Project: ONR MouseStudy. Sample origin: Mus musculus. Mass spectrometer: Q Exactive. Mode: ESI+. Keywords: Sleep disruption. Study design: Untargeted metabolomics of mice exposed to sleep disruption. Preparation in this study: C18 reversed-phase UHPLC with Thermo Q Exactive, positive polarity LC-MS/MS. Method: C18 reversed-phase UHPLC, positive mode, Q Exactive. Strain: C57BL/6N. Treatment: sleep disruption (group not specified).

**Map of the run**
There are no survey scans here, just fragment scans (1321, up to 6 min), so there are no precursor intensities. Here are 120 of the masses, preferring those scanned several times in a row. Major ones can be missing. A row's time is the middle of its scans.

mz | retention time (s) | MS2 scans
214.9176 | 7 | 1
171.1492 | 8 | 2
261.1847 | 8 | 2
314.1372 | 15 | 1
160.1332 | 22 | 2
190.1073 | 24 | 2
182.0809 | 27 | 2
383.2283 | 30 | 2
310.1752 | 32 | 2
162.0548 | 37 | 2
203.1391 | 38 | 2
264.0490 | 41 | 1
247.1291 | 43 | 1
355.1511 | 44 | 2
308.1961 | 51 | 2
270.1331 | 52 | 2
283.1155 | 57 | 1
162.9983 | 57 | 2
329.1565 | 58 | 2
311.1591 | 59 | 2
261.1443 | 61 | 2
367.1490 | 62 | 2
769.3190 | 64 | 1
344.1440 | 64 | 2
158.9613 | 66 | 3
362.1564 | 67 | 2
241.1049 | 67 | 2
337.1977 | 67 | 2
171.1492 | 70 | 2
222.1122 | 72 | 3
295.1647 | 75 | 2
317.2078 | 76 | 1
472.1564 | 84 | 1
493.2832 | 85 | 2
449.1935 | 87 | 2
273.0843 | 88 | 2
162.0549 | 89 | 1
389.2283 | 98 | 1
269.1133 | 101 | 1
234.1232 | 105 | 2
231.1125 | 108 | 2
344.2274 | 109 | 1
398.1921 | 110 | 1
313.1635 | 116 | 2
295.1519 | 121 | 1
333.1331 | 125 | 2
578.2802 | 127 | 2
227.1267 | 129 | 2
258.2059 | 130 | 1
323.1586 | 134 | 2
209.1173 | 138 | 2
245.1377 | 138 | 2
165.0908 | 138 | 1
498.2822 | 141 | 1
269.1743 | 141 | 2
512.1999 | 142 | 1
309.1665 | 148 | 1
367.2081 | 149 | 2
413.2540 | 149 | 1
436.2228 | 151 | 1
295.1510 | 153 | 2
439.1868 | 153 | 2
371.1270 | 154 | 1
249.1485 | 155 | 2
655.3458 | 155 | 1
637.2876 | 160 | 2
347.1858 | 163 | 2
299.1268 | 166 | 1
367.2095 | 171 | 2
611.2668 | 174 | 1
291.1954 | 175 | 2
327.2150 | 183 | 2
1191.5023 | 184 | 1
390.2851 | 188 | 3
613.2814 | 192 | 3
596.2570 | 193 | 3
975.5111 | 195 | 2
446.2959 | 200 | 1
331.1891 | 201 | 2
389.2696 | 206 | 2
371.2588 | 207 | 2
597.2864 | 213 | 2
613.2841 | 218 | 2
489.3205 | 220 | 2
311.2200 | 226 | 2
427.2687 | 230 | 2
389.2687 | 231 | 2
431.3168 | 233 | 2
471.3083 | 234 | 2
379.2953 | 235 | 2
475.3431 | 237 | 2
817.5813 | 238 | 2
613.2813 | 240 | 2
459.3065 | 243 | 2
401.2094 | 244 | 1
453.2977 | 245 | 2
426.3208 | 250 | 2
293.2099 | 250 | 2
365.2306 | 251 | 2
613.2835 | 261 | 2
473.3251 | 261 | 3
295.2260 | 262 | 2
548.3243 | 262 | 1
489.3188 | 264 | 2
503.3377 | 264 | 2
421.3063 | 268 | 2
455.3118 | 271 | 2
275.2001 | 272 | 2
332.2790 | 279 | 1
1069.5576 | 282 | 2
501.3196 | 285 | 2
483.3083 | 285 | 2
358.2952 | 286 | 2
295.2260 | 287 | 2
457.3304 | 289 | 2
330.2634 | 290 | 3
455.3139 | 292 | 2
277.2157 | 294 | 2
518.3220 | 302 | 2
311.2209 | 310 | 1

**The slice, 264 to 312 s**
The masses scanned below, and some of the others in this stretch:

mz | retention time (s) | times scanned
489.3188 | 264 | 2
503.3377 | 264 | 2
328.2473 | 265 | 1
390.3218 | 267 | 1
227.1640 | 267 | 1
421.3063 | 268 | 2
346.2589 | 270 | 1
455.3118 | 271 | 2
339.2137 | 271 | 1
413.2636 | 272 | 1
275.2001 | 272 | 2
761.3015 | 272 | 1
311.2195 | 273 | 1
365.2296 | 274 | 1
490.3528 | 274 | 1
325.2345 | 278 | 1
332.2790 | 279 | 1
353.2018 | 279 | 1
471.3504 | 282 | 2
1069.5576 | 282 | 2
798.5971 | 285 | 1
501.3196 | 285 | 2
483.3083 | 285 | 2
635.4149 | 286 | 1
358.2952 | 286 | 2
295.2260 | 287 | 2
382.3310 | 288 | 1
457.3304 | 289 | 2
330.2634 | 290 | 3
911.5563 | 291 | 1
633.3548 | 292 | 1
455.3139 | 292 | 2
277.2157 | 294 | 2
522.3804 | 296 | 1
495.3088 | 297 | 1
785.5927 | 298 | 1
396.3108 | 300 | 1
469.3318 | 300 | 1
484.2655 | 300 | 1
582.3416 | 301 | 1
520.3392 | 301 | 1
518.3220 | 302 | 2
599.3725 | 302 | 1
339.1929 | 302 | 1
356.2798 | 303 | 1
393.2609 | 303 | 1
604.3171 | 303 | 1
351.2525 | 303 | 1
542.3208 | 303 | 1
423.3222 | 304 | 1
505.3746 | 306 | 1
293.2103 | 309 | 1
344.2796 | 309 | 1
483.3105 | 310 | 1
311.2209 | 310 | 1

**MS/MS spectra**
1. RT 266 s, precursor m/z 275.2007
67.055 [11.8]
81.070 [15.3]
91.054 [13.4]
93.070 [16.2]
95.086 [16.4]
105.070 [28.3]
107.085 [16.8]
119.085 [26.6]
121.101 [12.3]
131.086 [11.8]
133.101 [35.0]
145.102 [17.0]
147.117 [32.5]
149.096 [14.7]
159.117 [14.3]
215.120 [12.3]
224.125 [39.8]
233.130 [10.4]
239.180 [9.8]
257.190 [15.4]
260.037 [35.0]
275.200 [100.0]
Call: The ion is C18H27O2+.
Fragment ions: 67.055 C5H7+; 81.070 C6H9+; 91.054 C7H7+; 93.070 C7H9+; 95.086 C7H11+; 105.070 C8H9+; 107.085 C8H11+; 119.085 C9H11+; 131.086 C10H11+; 145.102 C11H13+; 147.117 C11H15+; 149.096 C10H13O+; 159.117 C12H15+; 239.180 C18H23+ loss of 2 H2O; 257.190 C18H25O+ loss of H2O; 275.200 precursor

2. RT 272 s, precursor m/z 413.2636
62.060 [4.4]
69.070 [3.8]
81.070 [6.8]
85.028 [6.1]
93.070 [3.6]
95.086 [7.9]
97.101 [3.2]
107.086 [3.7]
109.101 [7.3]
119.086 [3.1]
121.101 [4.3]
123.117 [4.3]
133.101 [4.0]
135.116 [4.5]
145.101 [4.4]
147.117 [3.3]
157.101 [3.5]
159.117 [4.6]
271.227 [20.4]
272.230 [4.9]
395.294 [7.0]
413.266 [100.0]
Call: Ion formula probably C24H38NaO4+. This scan alone may not settle the call.
Ranked candidates for C24H38O4 [M+Na]+: 12-Ketolithocholic acid, CC(CCC(=O)O)C1CCC2C3CCC4CC(O)CCC4(C)C3CC(=O)C12C, p=0.13; 3a,7k-chenodeoxy-cholic-acid, CC(CCC(=O)O)C1CCC2C3C(=O)CC4CC(O)CCC4(C)C3CCC12C, p=0.06; CC(CCC(=O)O)C1CCC2C3CC(=O)C4CC(O)CCC4(C)C3CCC12C, p=0.04; other, p=0.77
Fragment ions: 69.070 C5H9+; 81.070 C6H9+; 85.028 C4H5O2+; 93.070 C7H9+; 95.086 C7H11+; 97.101 C7H13+; 107.086 C8H11+; 109.101 C8H13+; 119.086 C9H11+; 123.117 C9H15+; 135.116 C10H15+; 145.101 C11H13+; 147.117 C11H15+; 157.101 C12H13+; 159.117 C12H15+; 271.227 C16H31O3+; 413.266 precursor

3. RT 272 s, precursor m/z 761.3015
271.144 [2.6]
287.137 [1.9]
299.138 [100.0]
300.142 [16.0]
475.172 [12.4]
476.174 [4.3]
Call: Ion formula probably C39H45N4O12+.
Fragment ions: 299.138 C17H19N2O3+; 475.172 C23H27N2O9+

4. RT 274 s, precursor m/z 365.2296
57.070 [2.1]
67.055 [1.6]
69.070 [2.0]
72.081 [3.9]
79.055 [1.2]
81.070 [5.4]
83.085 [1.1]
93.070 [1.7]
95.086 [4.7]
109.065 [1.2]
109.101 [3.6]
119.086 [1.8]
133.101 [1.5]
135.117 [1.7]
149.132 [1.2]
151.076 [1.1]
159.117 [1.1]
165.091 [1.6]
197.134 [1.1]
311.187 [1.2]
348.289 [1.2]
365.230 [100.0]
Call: Ion formula probably C21H33O5+. This scan alone may not settle the call.
Fragment ions: 57.070 C4H9+; 67.055 C5H7+; 69.070 C5H9+; 79.055 C6H7+; 81.070 C6H9+; 83.085 C6H11+; 93.070 C7H9+; 95.086 C7H11+; 109.065 C7H9O+; 109.101 C8H13+; 119.086 C9H11+; 135.117 C10H15+; 149.132 C11H17+; 151.076 C9H11O2+; 159.117 C12H15+; 165.091 C10H13O2+; 197.134 C15H17+; 311.187 C17H27O5+ loss of C4H6; 365.230 precursor

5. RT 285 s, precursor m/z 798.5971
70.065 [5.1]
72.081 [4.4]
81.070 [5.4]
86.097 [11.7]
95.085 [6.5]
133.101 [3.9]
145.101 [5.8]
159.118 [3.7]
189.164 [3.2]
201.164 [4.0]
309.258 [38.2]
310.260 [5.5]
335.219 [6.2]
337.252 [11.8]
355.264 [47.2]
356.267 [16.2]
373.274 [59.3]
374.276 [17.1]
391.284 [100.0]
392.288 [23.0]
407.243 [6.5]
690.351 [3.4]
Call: Fragments with one fitting formula: 145.101 C11H13+, 95.085 C7H11+, 86.097 C5H12N+, 81.070 C6H9+, 70.065 C4H8N+.

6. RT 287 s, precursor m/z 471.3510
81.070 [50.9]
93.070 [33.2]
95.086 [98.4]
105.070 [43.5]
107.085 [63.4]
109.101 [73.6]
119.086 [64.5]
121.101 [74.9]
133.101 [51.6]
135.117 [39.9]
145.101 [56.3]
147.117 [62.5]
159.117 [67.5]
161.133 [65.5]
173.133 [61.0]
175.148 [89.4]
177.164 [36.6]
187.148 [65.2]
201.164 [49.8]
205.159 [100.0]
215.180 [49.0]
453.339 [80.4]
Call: Ion formula probably C24H47N4O5+. The call may need more than this one scan.
Ranked candidates for C24H46N4O5 [M+H]+: NCCCCCCNC(=O)CCCCC(=O)NCCCCCCNC(=O)CCCCC(=O)O, p=0.28; other, p=0.72
Fragment ions: 81.070 C6H9+; 93.070 C7H9+; 95.086 C7H11+; 105.070 C8H9+; 107.085 C8H11+; 109.101 C8H13+; 119.086 C9H11+; 135.117 C10H15+; 145.101 C11H13+; 147.117 C11H15+; 159.117 C12H15+; 161.133 C12H17+; 173.133 C13H17+; 175.148 C13H19+; 177.164 C13H21+; 187.148 C14H19+; 201.164 C15H21+; 205.159 C14H21O+; 215.180 C16H23+

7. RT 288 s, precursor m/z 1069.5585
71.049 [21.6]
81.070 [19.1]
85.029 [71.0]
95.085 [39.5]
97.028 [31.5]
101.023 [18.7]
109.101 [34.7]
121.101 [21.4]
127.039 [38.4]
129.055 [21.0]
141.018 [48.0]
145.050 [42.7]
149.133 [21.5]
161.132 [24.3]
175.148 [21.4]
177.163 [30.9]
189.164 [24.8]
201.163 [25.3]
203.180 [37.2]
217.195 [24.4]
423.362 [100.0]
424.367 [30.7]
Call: Likely Soyasaponin bg, CC1=C(O)C(=O)CC(OC2CC(C)(C)CC3C4=CCC5C6(C)CCC(OC7OC(C(=O)O)C(O)C(O)C7OC7OC(CO)C(O)C(O)C7OC7OC(C)C(O)C(O)C7O)C(C)(CO)C6CCC5(C)C4(C)CCC23C)O1 or a close isomer (C54H84O21, [M+H]+).
Ranked candidates: Soyasaponin bg, CC1=C(O)C(=O)CC(OC2CC(C)(C)CC3C4=CCC5C6(C)CCC(OC7OC(C(=O)O)C(O)C(O)C7OC7OC(CO)C(O)C(O)C7OC7OC(C)C(O)C(O)C7O)C(C)(CO)C6CCC5(C)C4(C)CCC23C)O1 as [M+H]+, p=0.21; Primulic acid, CC1OC(OC2C(OC3CCC4(C)C(CCC5(C)C4CC=C4C6CC(C)(C)CCC6(CO)C(O)CC45C)C3(C)C)OC(C(=O)O)C(OC3OC(COC4OC(CO)C(O)C(O)C4O)C(O)C(O)C3O)C2O)C(O)C(O)C1O as [M+H-2H2O]+, p=0.03; other, p=0.76
Fragment ions: 71.049 C4H7O+; 81.070 C6H9+; 85.029 C4H5O2+; 95.085 C7H11+; 97.028 C5H5O2+; 101.023 C4H5O3+; 109.101 C8H13+; 127.039 C6H7O3+; 129.055 C6H9O3+; 141.018 C6H5O4+; 145.050 C6H9O4+; 149.133 C11H17+; 161.132 C12H17+; 175.148 C13H19+; 177.163 C13H21+; 189.164 C14H21+; 201.163 C15H21+; 203.180 C15H23+; 217.195 C16H25+; 423.362 C30H47O+

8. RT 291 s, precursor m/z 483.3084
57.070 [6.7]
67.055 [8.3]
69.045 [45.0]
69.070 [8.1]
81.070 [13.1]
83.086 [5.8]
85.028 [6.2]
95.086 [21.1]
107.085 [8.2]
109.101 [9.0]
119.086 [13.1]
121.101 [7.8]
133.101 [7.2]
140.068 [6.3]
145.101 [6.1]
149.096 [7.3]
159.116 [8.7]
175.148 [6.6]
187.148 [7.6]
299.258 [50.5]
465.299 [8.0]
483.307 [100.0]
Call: C28H44NaO5+; most likely C28H44O5 as [M+Na]+. No structure assigned. This scan alone may not settle the call.
Fragment ions: 57.070 C4H9+; 67.055 C5H7+; 69.070 C5H9+; 81.070 C6H9+; 83.086 C6H11+; 85.028 C4H5O2+; 95.086 C7H11+; 107.085 C8H11+; 109.101 C8H13+; 119.086 C9H11+; 145.101 C11H13+; 149.096 C10H13O+; 159.116 C12H15+; 175.148 C13H19+; 187.148 C14H19+; 299.258 C18H35O3+; 465.299 C28H42NaO4+ loss of H2O; 483.307 precursor

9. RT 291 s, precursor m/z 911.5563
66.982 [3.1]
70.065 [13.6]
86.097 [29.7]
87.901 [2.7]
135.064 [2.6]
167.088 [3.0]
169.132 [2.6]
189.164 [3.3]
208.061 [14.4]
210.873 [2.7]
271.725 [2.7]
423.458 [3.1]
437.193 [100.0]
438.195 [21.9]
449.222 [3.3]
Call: Fragments with one fitting formula: 86.097 C5H12N+, 70.065 C4H8N+. Possible markers: 86.097 (leucine or isoleucine immonium).

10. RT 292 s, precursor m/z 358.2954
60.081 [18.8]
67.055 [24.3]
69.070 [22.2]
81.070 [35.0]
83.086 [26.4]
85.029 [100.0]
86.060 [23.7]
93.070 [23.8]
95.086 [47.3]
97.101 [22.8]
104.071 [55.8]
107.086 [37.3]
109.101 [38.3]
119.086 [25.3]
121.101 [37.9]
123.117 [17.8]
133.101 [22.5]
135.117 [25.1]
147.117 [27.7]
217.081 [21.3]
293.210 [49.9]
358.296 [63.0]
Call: Ion formula probably C20H40NO4+.
Fragment ions: 67.055 C5H7+; 69.070 C5H9+; 81.070 C6H9+; 83.086 C6H11+; 85.029 C4H5O2+; 93.070 C7H9+; 95.086 C7H11+; 97.101 C7H13+; 107.086 C8H11+; 109.101 C8H13+; 119.086 C9H11+; 123.117 C9H15+; 135.117 C10H15+; 147.117 C11H15+; 358.296 precursor

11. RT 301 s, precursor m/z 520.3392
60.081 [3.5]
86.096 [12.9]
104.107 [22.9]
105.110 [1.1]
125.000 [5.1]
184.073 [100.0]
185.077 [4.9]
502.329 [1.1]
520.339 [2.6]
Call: LPC 18:2, C26H50NO7P, [M+H]+; lysophosphatidylcholine by its class-specific fragments. Double-bond position and branching are not determined.
Fragment ions: 86.096 C5H12N+; 104.107 C5H14NO+; 125.000 C2H6O4P+; 184.073 C5H15NO4P+; 520.339 precursor

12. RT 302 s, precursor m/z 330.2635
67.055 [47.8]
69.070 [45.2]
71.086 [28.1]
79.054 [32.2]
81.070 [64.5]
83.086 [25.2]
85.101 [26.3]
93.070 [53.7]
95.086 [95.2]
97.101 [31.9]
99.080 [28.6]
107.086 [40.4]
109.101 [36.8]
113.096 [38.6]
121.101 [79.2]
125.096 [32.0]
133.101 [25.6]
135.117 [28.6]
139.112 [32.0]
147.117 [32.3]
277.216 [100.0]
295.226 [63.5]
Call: [M+NH4]+ of C18H32O4; a weak lead is CCCCCC1OC1CC1OC1CCCCCCCC(=O)O or something close to it.
Ranked candidates for C18H32O4 [M+NH4]+: CCCCCC1OC1CC1OC1CCCCCCCC(=O)O, p=0.41; other, p=0.59
Fragment ions: 67.055 C5H7+; 69.070 C5H9+; 71.086 C5H11+; 79.054 C6H7+; 81.070 C6H9+; 83.086 C6H11+; 85.101 C6H13+; 93.070 C7H9+; 95.086 C7H11+; 97.101 C7H13+; 99.080 C6H11O+; 107.086 C8H11+; 109.101 C8H13+; 113.096 C7H13O+; 125.096 C8H13O+; 135.117 C10H15+; 139.112 C9H15O+; 147.117 C11H15+; 277.216 C18H29O2+ loss of 2 H2O + NH3; 295.226 C18H31O3+ loss of H2O + NH3

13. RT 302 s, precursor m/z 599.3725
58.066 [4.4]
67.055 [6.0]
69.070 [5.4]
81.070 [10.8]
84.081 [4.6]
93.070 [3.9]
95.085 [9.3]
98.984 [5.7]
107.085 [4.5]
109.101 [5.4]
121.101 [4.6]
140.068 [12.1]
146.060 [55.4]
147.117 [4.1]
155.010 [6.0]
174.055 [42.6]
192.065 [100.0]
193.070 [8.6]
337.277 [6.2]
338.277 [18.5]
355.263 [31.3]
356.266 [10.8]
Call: Ion formula probably C34H51N2O7+. This scan alone may not settle the call.
Fragment ions: 58.066 C3H8N+; 67.055 C5H7+; 69.070 C5H9+; 81.070 C6H9+; 84.081 C5H10N+; 95.085 C7H11+; 107.085 C8H11+; 109.101 C8H13+; 146.060 C9H8NO+; 147.117 C11H15+; 174.055 C10H8NO2+; 192.065 C10H10NO3+; 355.263 C24H35O2+

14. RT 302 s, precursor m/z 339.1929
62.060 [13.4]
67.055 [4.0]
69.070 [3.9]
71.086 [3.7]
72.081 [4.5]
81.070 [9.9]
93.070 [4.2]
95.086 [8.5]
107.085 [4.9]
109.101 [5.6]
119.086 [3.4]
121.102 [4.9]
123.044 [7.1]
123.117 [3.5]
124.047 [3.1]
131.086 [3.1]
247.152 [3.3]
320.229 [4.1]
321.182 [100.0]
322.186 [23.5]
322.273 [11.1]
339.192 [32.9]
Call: [M+Na]+ of C20H28O3; best candidate, uncertain: CC(C)(O)c1ccc2c(c1)CCC1C(C)(C(=O)O)CCCC21C.
Ranked candidates for C20H28O3 [M+Na]+: CC(C)(O)c1ccc2c(c1)CCC1C(C)(C(=O)O)CCCC21C, p=0.51; CC(C)c1ccc2c(c1)C(O)CC1C(C)(C(=O)O)CCCC21C, p=0.10; CC(C)c1ccc2c(c1)CCC1C(C)(C(=O)O)CC(O)CC21C, p=0.03; other, p=0.36
Fragment ions: 81.070 C6H9+; 93.070 C7H9+; 95.086 C7H11+; 107.085 C8H11+; 109.101 C8H13+; 123.044 C7H7O2+; 321.182 C20H26NaO2+ loss of H2O; 339.192 precursor

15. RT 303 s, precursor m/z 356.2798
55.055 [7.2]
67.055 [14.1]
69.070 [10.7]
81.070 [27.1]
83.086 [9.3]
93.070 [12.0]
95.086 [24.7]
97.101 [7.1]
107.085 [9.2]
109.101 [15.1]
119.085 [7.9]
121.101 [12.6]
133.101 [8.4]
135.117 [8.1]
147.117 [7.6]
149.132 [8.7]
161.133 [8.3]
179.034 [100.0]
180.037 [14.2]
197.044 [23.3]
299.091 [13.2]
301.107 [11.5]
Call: Ion formula probably C20H38NO4+.

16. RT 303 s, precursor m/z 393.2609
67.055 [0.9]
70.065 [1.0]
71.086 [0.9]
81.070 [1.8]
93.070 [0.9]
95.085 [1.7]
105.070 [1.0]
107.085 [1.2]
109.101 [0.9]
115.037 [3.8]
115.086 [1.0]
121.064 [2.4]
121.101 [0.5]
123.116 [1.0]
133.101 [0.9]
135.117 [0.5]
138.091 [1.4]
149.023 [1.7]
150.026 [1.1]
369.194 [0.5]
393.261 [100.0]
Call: Fragments with one fitting formula: 135.117 C10H15+, 123.116 C9H15+, 115.086 C5H11N2O+, 109.101 C8H13+, 107.085 C8H11+, 105.070 C8H9+, 95.085 C7H11+, 93.070 C7H9+, 81.070 C6H9+, 71.086 C5H11+, 70.065 C4H8N+, 67.055 C5H7+. Possible markers: 70.065 (proline immonium). Ranked ion formulas (unconfirmed): C19H33N6O3+ 0.08.

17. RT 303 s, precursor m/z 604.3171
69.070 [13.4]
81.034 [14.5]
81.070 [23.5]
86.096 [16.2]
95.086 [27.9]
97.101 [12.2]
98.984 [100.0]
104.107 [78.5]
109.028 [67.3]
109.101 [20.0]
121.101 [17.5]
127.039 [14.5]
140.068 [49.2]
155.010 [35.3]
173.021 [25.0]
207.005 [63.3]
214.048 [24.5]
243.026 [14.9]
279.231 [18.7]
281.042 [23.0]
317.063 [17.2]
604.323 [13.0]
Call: Fragments with one fitting formula: 109.101 C8H13+, 104.107 C5H14NO+, 97.101 C7H13+, 95.086 C7H11+, 86.096 C5H12N+, 81.070 C6H9+, 69.070 C5H9+. Possible markers: 104.107 (choline), 86.096 (leucine or isoleucine immonium).

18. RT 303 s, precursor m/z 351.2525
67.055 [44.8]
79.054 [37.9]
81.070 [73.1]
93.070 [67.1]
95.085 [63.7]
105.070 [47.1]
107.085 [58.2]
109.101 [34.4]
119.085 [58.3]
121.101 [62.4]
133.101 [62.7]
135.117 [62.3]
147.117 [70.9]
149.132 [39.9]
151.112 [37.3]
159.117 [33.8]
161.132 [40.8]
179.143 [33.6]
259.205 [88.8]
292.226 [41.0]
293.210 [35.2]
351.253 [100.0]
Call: C21H35O4+; most likely C21H34O4 as [M+H]+. No structure assigned.
Fragment ions: 67.055 C5H7+; 79.054 C6H7+; 81.070 C6H9+; 93.070 C7H9+; 95.085 C7H11+; 105.070 C8H9+; 107.085 C8H11+; 109.101 C8H13+; 119.085 C9H11+; 135.117 C10H15+; 147.117 C11H15+; 149.132 C11H17+; 151.112 C10H15O+; 159.117 C12H15+; 161.132 C12H17+; 179.143 C12H19O+; 259.205 C18H27O+ loss of C3H8O3; 293.210 C18H29O3+ loss of C3H6O; 351.253 precursor

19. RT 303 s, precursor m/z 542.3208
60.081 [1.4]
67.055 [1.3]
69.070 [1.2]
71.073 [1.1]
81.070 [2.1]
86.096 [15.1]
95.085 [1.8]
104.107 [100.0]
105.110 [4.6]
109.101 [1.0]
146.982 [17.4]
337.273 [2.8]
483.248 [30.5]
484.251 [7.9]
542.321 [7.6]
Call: Appears at about the same time as scan 11, and the two masses fit one molecule, C26H50NO7P, as [M+H]+ there and [M+Na]+ here. So this ion is probably C26H50NNaO7P+.
Fragment ions: 86.096 C5H12N+; 104.107 C5H14NO+; 146.982 C2H5NaO4P+; 483.248 C23H41NaO7P+ loss of C3H9N; 542.321 precursor

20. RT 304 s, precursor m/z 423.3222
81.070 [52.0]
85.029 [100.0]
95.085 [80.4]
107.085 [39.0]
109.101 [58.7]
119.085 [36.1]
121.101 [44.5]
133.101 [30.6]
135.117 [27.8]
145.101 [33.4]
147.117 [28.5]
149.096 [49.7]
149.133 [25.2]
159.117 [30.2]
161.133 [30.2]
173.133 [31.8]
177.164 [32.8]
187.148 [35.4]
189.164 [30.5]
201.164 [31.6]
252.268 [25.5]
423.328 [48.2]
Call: Ion formula probably C29H43O2+. This scan alone may not settle the call.
Fragment ions: 81.070 C6H9+; 85.029 C4H5O2+; 95.085 C7H11+; 107.085 C8H11+; 109.101 C8H13+; 119.085 C9H11+; 135.117 C10H15+; 145.101 C11H13+; 147.117 C11H15+; 149.096 C10H13O+; 149.133 C11H17+; 159.117 C12H15+; 161.133 C12H17+; 173.133 C13H17+; 177.164 C13H21+; 187.148 C14H19+; 189.164 C14H21+; 201.164 C15H21+; 423.328 precursor

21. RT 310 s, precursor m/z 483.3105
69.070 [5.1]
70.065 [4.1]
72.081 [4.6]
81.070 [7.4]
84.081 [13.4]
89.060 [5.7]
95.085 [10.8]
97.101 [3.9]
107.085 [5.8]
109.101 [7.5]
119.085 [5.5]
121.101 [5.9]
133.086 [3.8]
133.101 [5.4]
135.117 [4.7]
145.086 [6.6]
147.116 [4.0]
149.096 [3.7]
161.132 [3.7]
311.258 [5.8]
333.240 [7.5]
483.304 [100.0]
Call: Fragments with one fitting formula: 161.132 C12H17+, 135.117 C10H15+, 119.085 C9H11+, 109.101 C8H13+, 107.085 C8H11+, 97.101 C7H13+, 95.085 C7H11+, 89.060 C4H9O2+, 84.081 C5H10N+, 81.070 C6H9+, 72.081 C4H10N+, 70.065 C4H8N+, 69.070 C5H9+. Possible markers: 89.060 (polyethylene glycol unit), 84.081 (lysine or pipecolate immonium), 70.065 (proline immonium).

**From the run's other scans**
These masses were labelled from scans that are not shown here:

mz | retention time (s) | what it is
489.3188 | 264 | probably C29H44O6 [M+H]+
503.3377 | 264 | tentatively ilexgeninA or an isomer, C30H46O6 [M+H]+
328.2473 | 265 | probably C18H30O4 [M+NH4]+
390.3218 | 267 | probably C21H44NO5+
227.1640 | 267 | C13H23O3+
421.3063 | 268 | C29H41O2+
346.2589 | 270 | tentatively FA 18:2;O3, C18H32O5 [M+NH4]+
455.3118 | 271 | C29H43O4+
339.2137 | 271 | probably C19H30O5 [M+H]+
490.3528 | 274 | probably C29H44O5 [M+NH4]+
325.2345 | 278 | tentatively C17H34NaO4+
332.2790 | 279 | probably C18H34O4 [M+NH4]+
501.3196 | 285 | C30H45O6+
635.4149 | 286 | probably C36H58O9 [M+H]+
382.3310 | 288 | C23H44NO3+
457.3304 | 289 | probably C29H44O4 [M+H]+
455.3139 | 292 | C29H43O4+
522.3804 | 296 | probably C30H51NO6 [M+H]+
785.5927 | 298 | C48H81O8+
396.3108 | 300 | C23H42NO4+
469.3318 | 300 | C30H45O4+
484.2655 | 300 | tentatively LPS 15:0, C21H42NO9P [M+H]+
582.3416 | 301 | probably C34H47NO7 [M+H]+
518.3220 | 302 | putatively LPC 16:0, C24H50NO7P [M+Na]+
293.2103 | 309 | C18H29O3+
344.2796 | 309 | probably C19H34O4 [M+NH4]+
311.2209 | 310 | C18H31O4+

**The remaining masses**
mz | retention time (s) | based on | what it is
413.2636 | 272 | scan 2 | tentatively C24H38NaO4+
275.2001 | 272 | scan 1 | C18H27O2+
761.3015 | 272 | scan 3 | tentatively C39H45N4O12+
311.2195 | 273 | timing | probably [M+H-H2O]+ of the molecule that gives 346.2589 (tentatively FA 18:2;O3)
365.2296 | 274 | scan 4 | tentatively C21H33O5+
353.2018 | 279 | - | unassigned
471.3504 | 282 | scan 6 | tentatively C24H47N4O5+
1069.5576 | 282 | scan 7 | likely Soyasaponin bg or an isomer, C54H84O21 [M+H]+
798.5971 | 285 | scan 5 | unassigned
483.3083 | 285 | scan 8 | probably C28H44O5 [M+Na]+
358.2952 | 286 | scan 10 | tentatively C20H40NO4+
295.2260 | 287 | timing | probably [M+H-H2O]+ of the molecule that gives 330.2634 (tentatively CCCCCC1OC1CC1OC1CCCCCCCC(=O)O or an isomer)
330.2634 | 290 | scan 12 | tentatively CCCCCC1OC1CC1OC1CCCCCCCC(=O)O or an isomer, C18H32O4 [M+NH4]+
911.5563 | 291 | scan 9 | unassigned
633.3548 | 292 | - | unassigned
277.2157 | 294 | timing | probably [M+H-2H2O]+ of the molecule that gives 330.2634 (tentatively CCCCCC1OC1CC1OC1CCCCCCCC(=O)O or an isomer)
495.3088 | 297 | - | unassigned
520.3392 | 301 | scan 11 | LPC 18:2, C26H50NO7P [M+H]+
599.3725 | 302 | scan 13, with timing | probably [M+NH4]+ of the molecule that gives 582.3416 (C34H47NO7)
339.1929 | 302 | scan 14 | tentatively CC(C)(O)c1ccc2c(c1)CCC1C(C)(C(=O)O)CCCC21C, C20H28O3 [M+Na]+
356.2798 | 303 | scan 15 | tentatively C20H38NO4+
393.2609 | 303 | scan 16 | unassigned
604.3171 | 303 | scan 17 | unassigned
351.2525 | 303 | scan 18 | probably C21H34O4 [M+H]+
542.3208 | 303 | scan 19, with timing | probably [M+Na]+ of the molecule that gives 520.3392 (LPC 18:2)
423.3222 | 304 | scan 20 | tentatively C29H43O2+
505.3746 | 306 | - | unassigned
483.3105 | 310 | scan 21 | unassigned

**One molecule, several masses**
- At 270 s, 2 masses probably come from one molecule, tentatively FA 18:2;O3 (C18H32O5): 346.2589 [M+NH4]+ and 311.2195 [M+H-H2O]+.
- At 290 s, 3 masses probably come from one molecule, tentatively CCCCCC1OC1CC1OC1CCCCCCCC(=O)O or an isomer (C18H32O4): 330.2634 [M+NH4]+, 295.2260 [M+H-H2O]+ and 277.2157 [M+H-2H2O]+.
- At 301 s, 2 masses probably come from one molecule, C34H47NO7: 582.3416 [M+H]+ and 599.3725 [M+NH4]+.
- At 301 s, 2 masses probably come from one molecule, LPC 18:2 (C26H50NO7P): 520.3392 [M+H]+ and 542.3208 [M+Na]+.